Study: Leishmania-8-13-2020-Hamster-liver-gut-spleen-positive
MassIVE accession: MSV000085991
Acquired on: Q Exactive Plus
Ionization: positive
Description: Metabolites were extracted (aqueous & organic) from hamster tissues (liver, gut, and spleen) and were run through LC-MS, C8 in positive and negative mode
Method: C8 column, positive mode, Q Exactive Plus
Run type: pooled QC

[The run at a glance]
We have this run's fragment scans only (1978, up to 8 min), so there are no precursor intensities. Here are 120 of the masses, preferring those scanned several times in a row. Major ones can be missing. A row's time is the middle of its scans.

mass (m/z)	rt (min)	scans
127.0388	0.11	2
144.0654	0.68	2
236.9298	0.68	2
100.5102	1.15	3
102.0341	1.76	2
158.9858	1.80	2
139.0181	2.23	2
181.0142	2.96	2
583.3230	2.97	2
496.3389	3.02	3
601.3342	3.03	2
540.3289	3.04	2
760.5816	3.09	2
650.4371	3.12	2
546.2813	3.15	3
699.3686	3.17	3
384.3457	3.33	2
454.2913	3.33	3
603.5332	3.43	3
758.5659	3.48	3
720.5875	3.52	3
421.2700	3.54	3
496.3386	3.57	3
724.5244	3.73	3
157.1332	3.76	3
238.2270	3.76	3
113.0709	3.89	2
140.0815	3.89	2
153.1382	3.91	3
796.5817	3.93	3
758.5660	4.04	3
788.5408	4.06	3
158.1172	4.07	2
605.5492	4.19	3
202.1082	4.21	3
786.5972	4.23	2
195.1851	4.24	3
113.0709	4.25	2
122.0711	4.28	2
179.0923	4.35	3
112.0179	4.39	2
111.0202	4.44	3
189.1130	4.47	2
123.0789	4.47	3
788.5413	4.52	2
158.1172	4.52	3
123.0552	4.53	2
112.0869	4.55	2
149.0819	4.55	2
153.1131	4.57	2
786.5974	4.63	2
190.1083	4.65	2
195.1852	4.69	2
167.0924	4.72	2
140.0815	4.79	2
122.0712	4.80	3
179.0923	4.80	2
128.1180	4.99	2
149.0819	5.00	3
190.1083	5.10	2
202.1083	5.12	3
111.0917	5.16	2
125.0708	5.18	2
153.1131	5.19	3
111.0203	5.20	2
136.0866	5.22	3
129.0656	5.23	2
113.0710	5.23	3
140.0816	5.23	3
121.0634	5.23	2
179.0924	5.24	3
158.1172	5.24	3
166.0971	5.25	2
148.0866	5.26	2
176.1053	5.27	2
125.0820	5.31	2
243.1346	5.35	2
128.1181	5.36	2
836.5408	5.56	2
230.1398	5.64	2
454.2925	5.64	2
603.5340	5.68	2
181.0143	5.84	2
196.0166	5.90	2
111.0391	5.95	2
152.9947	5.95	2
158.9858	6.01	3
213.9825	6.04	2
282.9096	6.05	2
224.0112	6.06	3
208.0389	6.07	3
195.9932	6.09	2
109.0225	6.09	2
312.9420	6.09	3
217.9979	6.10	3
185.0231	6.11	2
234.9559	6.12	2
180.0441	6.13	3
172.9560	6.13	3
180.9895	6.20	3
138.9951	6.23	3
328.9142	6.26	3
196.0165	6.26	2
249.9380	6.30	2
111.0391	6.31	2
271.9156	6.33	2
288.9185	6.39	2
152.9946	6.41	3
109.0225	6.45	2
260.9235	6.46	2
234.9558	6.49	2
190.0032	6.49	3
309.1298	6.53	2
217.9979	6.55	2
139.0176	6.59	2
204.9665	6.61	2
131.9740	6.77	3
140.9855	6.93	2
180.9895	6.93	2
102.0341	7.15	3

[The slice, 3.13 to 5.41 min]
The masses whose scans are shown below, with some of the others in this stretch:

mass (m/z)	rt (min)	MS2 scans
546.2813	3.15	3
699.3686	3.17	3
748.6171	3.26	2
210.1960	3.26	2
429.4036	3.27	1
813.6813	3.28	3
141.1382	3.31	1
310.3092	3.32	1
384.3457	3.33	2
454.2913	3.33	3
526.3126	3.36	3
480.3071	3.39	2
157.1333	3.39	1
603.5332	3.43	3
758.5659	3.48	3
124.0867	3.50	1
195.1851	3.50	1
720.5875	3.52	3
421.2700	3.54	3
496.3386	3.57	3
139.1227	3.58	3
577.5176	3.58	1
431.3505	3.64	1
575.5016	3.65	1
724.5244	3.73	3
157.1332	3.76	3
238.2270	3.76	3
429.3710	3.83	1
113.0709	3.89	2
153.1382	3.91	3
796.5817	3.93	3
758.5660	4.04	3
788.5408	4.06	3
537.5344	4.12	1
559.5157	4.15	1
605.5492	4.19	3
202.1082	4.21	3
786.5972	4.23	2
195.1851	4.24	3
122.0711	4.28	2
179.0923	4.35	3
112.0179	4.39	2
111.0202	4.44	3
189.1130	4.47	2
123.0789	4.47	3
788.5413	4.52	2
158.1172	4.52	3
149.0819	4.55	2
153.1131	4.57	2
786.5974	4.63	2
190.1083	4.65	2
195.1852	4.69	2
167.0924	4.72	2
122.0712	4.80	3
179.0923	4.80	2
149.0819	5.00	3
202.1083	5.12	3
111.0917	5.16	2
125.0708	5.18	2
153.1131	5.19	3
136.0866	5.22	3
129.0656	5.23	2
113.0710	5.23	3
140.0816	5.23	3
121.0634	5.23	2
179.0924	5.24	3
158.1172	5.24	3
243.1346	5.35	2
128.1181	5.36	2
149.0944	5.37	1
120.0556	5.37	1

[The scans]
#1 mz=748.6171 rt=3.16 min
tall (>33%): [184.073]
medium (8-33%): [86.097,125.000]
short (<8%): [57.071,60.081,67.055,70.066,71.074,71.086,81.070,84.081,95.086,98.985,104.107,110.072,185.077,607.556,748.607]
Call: [M+H]+ of PC O-34:0, C42H86NO7P (rule-based lipid annotation).
Peaks: 60.081: C3H10N+; 86.097: C5H12N+; 125.000: C2H6O4P+; 184.073: C5H15NO4P+

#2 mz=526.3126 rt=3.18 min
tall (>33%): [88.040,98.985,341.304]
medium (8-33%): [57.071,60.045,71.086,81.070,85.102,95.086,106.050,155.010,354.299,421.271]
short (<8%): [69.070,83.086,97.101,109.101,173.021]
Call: [M+H]+ of LPS 18:0, C24H48NO9P. (p = 0.95).
Peaks: 57.071: C4H9+; 60.045: C2H6NO+; 69.070: C5H9+; 71.086: C5H11+; 81.070: C6H9+; 83.086: C6H11+; 85.102: C6H13+; 88.040: C3H6NO2+; 95.086: C7H11+; 97.101: C7H13+; 98.985: H4O4P+; 106.050: C3H8NO3+; 109.101: C8H13+; 155.010: C3H8O5P+; 173.021: C3H10O6P+; 341.304: C21H41O3+; 421.271: C21H42O6P+

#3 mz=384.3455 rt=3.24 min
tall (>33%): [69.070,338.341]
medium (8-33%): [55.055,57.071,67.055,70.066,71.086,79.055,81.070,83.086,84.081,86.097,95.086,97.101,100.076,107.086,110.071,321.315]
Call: Ion C23H46NO3+, likely [M+H]+ of C23H45NO3; structure open. (p = 0.92).
Peaks: 55.055: C4H7+; 57.071: C4H9+; 67.055: C5H7+; 69.070: C5H9+; 70.066: C4H8N+; 71.086: C5H11+; 79.055: C6H7+; 81.070: C6H9+; 83.086: C6H11+; 84.081: C5H10N+; 86.097: C5H12N+; 95.086: C7H11+; 97.101: C7H13+; 100.076: C5H10NO+; 107.086: C8H11+; 321.315: C22H41O+; 338.341: C22H44NO+

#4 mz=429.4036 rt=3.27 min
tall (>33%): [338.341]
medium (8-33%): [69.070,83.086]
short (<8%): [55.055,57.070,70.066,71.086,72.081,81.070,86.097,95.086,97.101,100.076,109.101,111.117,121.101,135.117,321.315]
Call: Ion formula C25H53N2O3+; adduct and structure open. (p = 0.97).
Peaks: 55.055: C4H7+; 57.070: C4H9+; 69.070: C5H9+; 71.086: C5H11+; 81.070: C6H9+; 83.086: C6H11+; 95.086: C7H11+; 97.101: C7H13+; 121.101: C9H13+; 321.315: C22H41O+; 338.341: C22H44NO+

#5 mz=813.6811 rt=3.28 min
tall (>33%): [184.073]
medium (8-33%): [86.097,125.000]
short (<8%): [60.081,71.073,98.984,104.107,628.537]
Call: SM 42:2;O2, C47H93N2O6P, [M+H]+; sphingomyelin by its class-specific fragments.
Peaks: 60.081: C3H10N+; 86.097: C5H12N+; 125.000: C2H6O4P+; 184.073: C5H15NO4P+

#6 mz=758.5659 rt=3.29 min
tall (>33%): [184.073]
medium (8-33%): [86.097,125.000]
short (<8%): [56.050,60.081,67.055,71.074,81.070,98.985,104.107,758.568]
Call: Fragments are those of a phosphatidylcholine. Mass fits PC 34:2, C42H80NO8P, as [M+H]+.
Peaks: 60.081: C3H10N+; 86.097: C5H12N+; 125.000: C2H6O4P+; 184.073: C5H15NO4P+; 758.568: precursor

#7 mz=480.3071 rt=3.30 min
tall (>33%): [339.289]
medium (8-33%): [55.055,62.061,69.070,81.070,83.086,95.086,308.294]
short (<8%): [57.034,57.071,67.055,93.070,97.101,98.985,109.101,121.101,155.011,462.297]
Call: Lipid: LPE 18:1 (C23H46NO7P, [M+H]+).
Peaks: 55.055: C4H7+; 57.034: C3H5O+; 57.071: C4H9+; 62.061: C2H8NO+; 67.055: C5H7+; 69.070: C5H9+; 81.070: C6H9+; 83.086: C6H11+; 93.070: C7H9+; 95.086: C7H11+; 97.101: C7H13+; 109.101: C8H13+; 121.101: C9H13+; 308.294: C20H38NO+; 339.289: C21H39O3+; 462.297: C23H45NO6P+

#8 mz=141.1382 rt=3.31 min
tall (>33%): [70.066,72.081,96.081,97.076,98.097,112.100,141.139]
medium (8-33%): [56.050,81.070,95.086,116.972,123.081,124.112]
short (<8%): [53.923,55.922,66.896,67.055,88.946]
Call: Ion formula C8H17N2+; adduct and structure open. (p = 1.00).
Peaks: 56.050: C3H6N+; 67.055: C5H7+; 70.066: C4H8N+; 72.081: C4H10N+; 81.070: C6H9+; 95.086: C7H11+; 96.081: C6H10N+; 97.076: C5H9N2+; 98.097: C6H12N+; 124.112: C8H14N+; 141.139: precursor

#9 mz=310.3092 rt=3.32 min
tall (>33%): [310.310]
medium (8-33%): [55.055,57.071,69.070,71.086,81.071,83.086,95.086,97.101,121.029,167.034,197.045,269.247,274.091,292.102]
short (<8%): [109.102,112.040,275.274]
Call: Ion formula probably C20H40NO+. (p = 0.55).
Peaks: 55.055: C4H7+; 57.071: C4H9+; 69.070: C5H9+; 71.086: C5H11+; 81.071: C6H9+; 83.086: C6H11+; 95.086: C7H11+; 97.101: C7H13+; 109.102: C8H13+; 275.274: C20H35+; 310.310: precursor

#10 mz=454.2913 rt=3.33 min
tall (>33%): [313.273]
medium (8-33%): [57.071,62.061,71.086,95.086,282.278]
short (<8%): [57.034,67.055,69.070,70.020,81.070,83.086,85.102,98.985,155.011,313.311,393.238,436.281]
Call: Fragments are those of a lysophosphatidylethanolamine. Mass fits LPE 16:0, C21H44NO7P, as [M+H]+.
Peaks: 57.034: C3H5O+; 57.071: C4H9+; 62.061: C2H8NO+; 67.055: C5H7+; 69.070: C5H9+; 71.086: C5H11+; 81.070: C6H9+; 85.102: C6H13+; 95.086: C7H11+; 98.985: H4O4P+; 155.011: C3H8O5P+; 313.273: C19H37O3+

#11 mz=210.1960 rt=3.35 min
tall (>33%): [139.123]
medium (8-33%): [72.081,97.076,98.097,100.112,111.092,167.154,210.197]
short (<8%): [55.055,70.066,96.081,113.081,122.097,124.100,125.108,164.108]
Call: Ion formula C12H24N3+; adduct and structure open. (p = 0.98).
Peaks: 70.066: C4H8N+; 72.081: C4H10N+; 97.076: C5H9N2+; 98.097: C6H12N+; 100.112: C6H14N+; 111.092: C6H11N2+; 139.123: C8H15N2+; 167.154: C10H19N2+; 210.197: precursor

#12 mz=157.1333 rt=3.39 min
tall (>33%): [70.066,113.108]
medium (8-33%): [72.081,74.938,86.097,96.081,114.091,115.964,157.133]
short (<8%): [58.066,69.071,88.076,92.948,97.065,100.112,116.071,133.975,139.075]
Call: Ion formula C8H17N2O+; adduct and structure open. (p = 0.99).
Peaks: 58.066: C3H8N+; 69.071: C5H9+; 70.066: C4H8N+; 72.081: C4H10N+; 86.097: C5H12N+; 88.076: C4H10NO+; 96.081: C6H10N+; 97.065: C6H9O+; 113.108: C6H13N2+; 114.091: C6H12NO+; 157.133: precursor

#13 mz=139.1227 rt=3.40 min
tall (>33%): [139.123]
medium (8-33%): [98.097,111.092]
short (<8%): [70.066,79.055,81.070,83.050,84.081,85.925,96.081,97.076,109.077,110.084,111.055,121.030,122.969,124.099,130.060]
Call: Ion formula C8H15N2+; adduct and structure open. (p = 0.98).
Peaks: 70.066: C4H8N+; 79.055: C6H7+; 81.070: C6H9+; 84.081: C5H10N+; 96.081: C6H10N+; 97.076: C5H9N2+; 98.097: C6H12N+; 109.077: C6H9N2+; 111.092: C6H11N2+; 139.123: precursor

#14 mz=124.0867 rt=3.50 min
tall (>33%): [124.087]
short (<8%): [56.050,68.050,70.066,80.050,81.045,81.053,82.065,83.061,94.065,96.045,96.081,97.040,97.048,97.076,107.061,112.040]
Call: Ion formula C6H10N3+; adduct and structure open. (p = 1.00).
Peaks: 56.050: C3H6N+; 68.050: C4H6N+; 70.066: C4H8N+; 80.050: C5H6N+; 81.045: C4H5N2+; 82.065: C5H8N+; 83.061: C4H7N2+; 97.076: C5H9N2+; 107.061: C6H7N2+; 124.087: precursor

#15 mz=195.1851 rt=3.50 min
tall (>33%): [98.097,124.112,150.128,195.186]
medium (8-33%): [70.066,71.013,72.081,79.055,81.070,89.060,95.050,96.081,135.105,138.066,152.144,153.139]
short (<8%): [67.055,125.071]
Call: Ion formula C12H23N2+; adduct and structure open. (p = 0.98).
Peaks: 67.055: C5H7+; 70.066: C4H8N+; 72.081: C4H10N+; 79.055: C6H7+; 81.070: C6H9+; 96.081: C6H10N+; 98.097: C6H12N+; 124.112: C8H14N+; 150.128: C10H16N+; 152.144: C10H18N+; 153.139: C9H17N2+; 195.186: precursor

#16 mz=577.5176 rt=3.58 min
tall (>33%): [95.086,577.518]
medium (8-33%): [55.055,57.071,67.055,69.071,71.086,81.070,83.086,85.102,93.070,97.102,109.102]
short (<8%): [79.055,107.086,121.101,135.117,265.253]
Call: Ion formula C37H69O4+; adduct and structure open. (p = 1.00).
Peaks: 55.055: C4H7+; 57.071: C4H9+; 67.055: C5H7+; 69.071: C5H9+; 71.086: C5H11+; 79.055: C6H7+; 81.070: C6H9+; 83.086: C6H11+; 85.102: C6H13+; 93.070: C7H9+; 95.086: C7H11+; 97.102: C7H13+; 107.086: C8H11+; 109.102: C8H13+; 121.101: C9H13+; 135.117: C10H15+; 265.253: C18H33O+; 577.518: precursor

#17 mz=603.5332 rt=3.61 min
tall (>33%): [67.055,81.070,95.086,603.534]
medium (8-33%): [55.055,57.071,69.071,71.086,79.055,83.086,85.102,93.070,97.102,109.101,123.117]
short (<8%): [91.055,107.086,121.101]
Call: Ion C39H71O4+, likely [M+H-H2O]+ of C39H72O5; structure open. (p = 0.90). Likely class: Glycerolipids.
Peaks: 55.055: C4H7+; 57.071: C4H9+; 67.055: C5H7+; 69.071: C5H9+; 71.086: C5H11+; 79.055: C6H7+; 81.070: C6H9+; 83.086: C6H11+; 85.102: C6H13+; 91.055: C7H7+; 93.070: C7H9+; 95.086: C7H11+; 97.102: C7H13+; 107.086: C8H11+; 109.101: C8H13+; 121.101: C9H13+; 123.117: C9H15+; 603.534: precursor

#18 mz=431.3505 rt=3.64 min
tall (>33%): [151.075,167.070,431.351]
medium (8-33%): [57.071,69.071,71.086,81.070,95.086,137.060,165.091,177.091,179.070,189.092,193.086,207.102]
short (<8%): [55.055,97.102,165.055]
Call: Ion formula C28H47O3+; adduct and structure open. (p = 0.99).
Peaks: 55.055: C4H7+; 57.071: C4H9+; 69.071: C5H9+; 71.086: C5H11+; 81.070: C6H9+; 95.086: C7H11+; 97.102: C7H13+; 137.060: C8H9O2+; 151.075: C9H11O2+; 165.055: C9H9O3+; 165.091: C10H13O2+; 167.070: C9H11O3+; 177.091: C11H13O2+; 179.070: C10H11O3+; 189.092: C12H13O2+; 193.086: C11H13O3+; 207.102: C12H15O3+; 431.351: precursor

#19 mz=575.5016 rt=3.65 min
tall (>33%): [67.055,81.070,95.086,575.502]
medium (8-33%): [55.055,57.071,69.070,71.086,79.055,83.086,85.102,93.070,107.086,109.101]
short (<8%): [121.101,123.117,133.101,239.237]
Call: Ion C37H67O4+, likely [M+H-H2O]+ of C37H68O5; structure open. (p = 0.93). Likely class: Glycerolipids.
Peaks: 55.055: C4H7+; 57.071: C4H9+; 67.055: C5H7+; 69.070: C5H9+; 71.086: C5H11+; 79.055: C6H7+; 81.070: C6H9+; 83.086: C6H11+; 85.102: C6H13+; 93.070: C7H9+; 95.086: C7H11+; 107.086: C8H11+; 109.101: C8H13+; 121.101: C9H13+; 123.117: C9H15+; 133.101: C10H13+; 239.237: C16H31O+; 575.502: precursor

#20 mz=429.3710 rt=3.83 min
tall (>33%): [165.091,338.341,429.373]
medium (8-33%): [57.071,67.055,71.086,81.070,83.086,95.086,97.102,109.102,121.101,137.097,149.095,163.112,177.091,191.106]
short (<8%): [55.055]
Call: Ion formula C29H49O2+; adduct and structure open. A better scan would help confirm this. (p = 0.96).
Peaks: 55.055: C4H7+; 57.071: C4H9+; 67.055: C5H7+; 71.086: C5H11+; 81.070: C6H9+; 83.086: C6H11+; 95.086: C7H11+; 97.102: C7H13+; 109.102: C8H13+; 121.101: C9H13+; 137.097: C9H13O+; 163.112: C11H15O+; 165.091: C10H13O2+; 177.091: C11H13O2+; 191.106: C12H15O2+; 429.373: precursor
Candidates for C29H48O2 [M+H]+, with the chance of each: Cc1c(C)c2c(c(C)c1O)CCC(C)(C=CCC(C)CCCC(C)CCCC(C)C)O2: 23%; none of these: 77%

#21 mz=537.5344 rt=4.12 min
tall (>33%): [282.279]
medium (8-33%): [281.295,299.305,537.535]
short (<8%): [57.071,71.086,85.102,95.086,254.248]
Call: Likely N-[2-(hexadecanoylamino)ethyl]hexadecanamide, CCCCCCCCCCCCCCCC(=O)NCCNC(=O)CCCCCCCCCCCCCCC or a close isomer (C34H68N2O2, [M+H]+). (p = 0.73).
Peaks: 281.295: C18H37N2+; 282.279: C18H36NO+; 299.305: C18H39N2O+; 537.535: precursor

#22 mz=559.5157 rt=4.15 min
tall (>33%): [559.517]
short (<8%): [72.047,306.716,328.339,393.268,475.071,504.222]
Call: Comes out with scan 21, and the two masses fit one molecule, C34H68N2O2, as [M+H]+ there and [M+Na]+ here. So this ion is probably C34H68N2NaO2+.

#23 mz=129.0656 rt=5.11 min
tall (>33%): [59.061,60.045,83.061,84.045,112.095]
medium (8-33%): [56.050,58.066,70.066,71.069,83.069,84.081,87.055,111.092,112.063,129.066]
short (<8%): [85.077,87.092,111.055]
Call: Ion formula C5H9N2O2+; adduct and structure open. (p = 1.00).
Peaks: 56.050: C3H6N+; 58.066: C3H8N+; 59.061: C2H7N2+; 60.045: C2H6NO+; 70.066: C4H8N+; 83.061: C4H7N2+; 84.045: C4H6NO+; 85.077: C4H9N2+; 87.055: C3H7N2O+; 111.055: C5H7N2O+; 129.066: precursor
Candidates for C5H10N2O3 [M+H-H2O]+, with the chance of each: Glutamine, NC(=O)CCC(N)C(=O)O: 31%; 2-acetamido-3-aminopropanoic acid, CC(=O)NC(CN)C(=O)O: 14%; CC(=O)NCC(N)C(=O)O: 6%; none of these: 49%

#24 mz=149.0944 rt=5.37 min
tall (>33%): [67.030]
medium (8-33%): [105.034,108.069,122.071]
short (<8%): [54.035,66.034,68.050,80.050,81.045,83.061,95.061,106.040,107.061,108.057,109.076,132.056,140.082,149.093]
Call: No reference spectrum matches. No confident formula. Small ions: 122.071 C6H8N3+, 107.061 C6H7N2+.

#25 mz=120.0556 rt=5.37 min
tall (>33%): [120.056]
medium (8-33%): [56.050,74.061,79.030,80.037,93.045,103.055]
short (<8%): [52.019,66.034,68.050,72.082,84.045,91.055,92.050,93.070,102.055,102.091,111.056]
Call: Ion formula C6H6N3+; adduct and structure open. (p = 1.00).
Peaks: 52.019: C3H2N+; 66.034: C4H4N+; 79.030: C4H3N2+; 80.037: C4H4N2+•; 93.045: C5H5N2+; 120.056: precursor

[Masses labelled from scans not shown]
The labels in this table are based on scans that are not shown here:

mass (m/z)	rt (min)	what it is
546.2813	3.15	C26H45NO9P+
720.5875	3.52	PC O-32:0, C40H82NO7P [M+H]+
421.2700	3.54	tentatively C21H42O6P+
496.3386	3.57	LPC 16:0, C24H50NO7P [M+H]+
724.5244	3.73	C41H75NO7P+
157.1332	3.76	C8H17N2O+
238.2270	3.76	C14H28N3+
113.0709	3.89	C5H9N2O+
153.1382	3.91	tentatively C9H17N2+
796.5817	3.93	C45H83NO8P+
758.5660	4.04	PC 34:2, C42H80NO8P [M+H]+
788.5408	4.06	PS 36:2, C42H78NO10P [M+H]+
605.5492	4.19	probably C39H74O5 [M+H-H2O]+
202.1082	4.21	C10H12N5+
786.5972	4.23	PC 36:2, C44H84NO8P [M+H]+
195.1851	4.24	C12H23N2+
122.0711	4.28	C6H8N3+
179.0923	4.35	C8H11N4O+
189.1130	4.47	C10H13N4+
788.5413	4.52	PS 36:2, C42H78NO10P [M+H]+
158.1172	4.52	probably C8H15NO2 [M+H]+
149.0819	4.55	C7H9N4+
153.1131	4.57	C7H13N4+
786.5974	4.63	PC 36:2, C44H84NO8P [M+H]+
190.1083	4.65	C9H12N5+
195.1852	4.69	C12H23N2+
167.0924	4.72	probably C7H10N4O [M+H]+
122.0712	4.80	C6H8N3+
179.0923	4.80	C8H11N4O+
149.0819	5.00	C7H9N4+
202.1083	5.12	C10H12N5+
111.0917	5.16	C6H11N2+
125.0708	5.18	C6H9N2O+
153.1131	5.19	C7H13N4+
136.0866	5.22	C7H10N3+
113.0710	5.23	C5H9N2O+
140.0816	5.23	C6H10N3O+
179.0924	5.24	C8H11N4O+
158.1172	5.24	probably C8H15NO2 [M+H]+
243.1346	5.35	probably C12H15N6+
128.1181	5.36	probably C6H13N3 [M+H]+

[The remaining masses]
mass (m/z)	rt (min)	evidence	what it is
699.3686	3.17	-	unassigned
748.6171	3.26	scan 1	PC O-34:0, C42H86NO7P [M+H]+
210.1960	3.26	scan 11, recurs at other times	C12H24N3+ (perhaps background, or a peak's tail)
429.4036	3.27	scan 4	C25H53N2O3+
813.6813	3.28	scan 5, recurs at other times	SM 42:2;O2, C47H93N2O6P [M+H]+ (perhaps background, or a peak's tail)
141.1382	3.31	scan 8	C8H17N2+
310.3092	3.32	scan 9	tentatively C20H40NO+
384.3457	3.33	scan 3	probably C23H45NO3 [M+H]+
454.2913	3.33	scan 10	LPE 16:0, C21H44NO7P [M+H]+
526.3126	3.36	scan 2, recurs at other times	LPS 18:0, C24H48NO9P [M+H]+ (perhaps background, or a peak's tail)
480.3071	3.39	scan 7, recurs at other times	LPE 18:1, C23H46NO7P [M+H]+ (perhaps background, or a peak's tail)
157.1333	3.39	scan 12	C8H17N2O+
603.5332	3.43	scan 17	probably C39H72O5 [M+H-H2O]+
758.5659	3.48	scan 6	PC 34:2, C42H80NO8P [M+H]+
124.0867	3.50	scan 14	C6H10N3+
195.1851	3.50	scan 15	C12H23N2+
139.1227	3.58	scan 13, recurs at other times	C8H15N2+ (perhaps background, or a peak's tail)
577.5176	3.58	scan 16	C37H69O4+
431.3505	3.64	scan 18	C28H47O3+
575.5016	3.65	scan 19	probably C37H68O5 [M+H-H2O]+
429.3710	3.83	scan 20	probably C29H49O2+
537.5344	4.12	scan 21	likely N-[2-(hexadecanoylamino)ethyl]hexadecanamide or an isomer, C34H68N2O2 [M+H]+, usually a lab contaminant
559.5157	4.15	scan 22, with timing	probably [M+Na]+ of the molecule that gives 537.5344 (likely N-[2-(hexadecanoylamino)ethyl]hexadecanamide or an isomer), usually a lab contaminant
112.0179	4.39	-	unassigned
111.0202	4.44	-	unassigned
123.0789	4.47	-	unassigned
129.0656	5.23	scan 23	C5H9N2O2+
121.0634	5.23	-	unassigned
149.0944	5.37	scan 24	unassigned
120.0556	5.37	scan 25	C6H6N3+

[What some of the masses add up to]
- At 4.12 min, 2 masses probably come from one molecule, likely N-[2-(hexadecanoylamino)ethyl]hexadecanamide or an isomer (C34H68N2O2), usually a lab contaminant: 537.5344 [M+H]+ and 559.5157 [M+Na]+.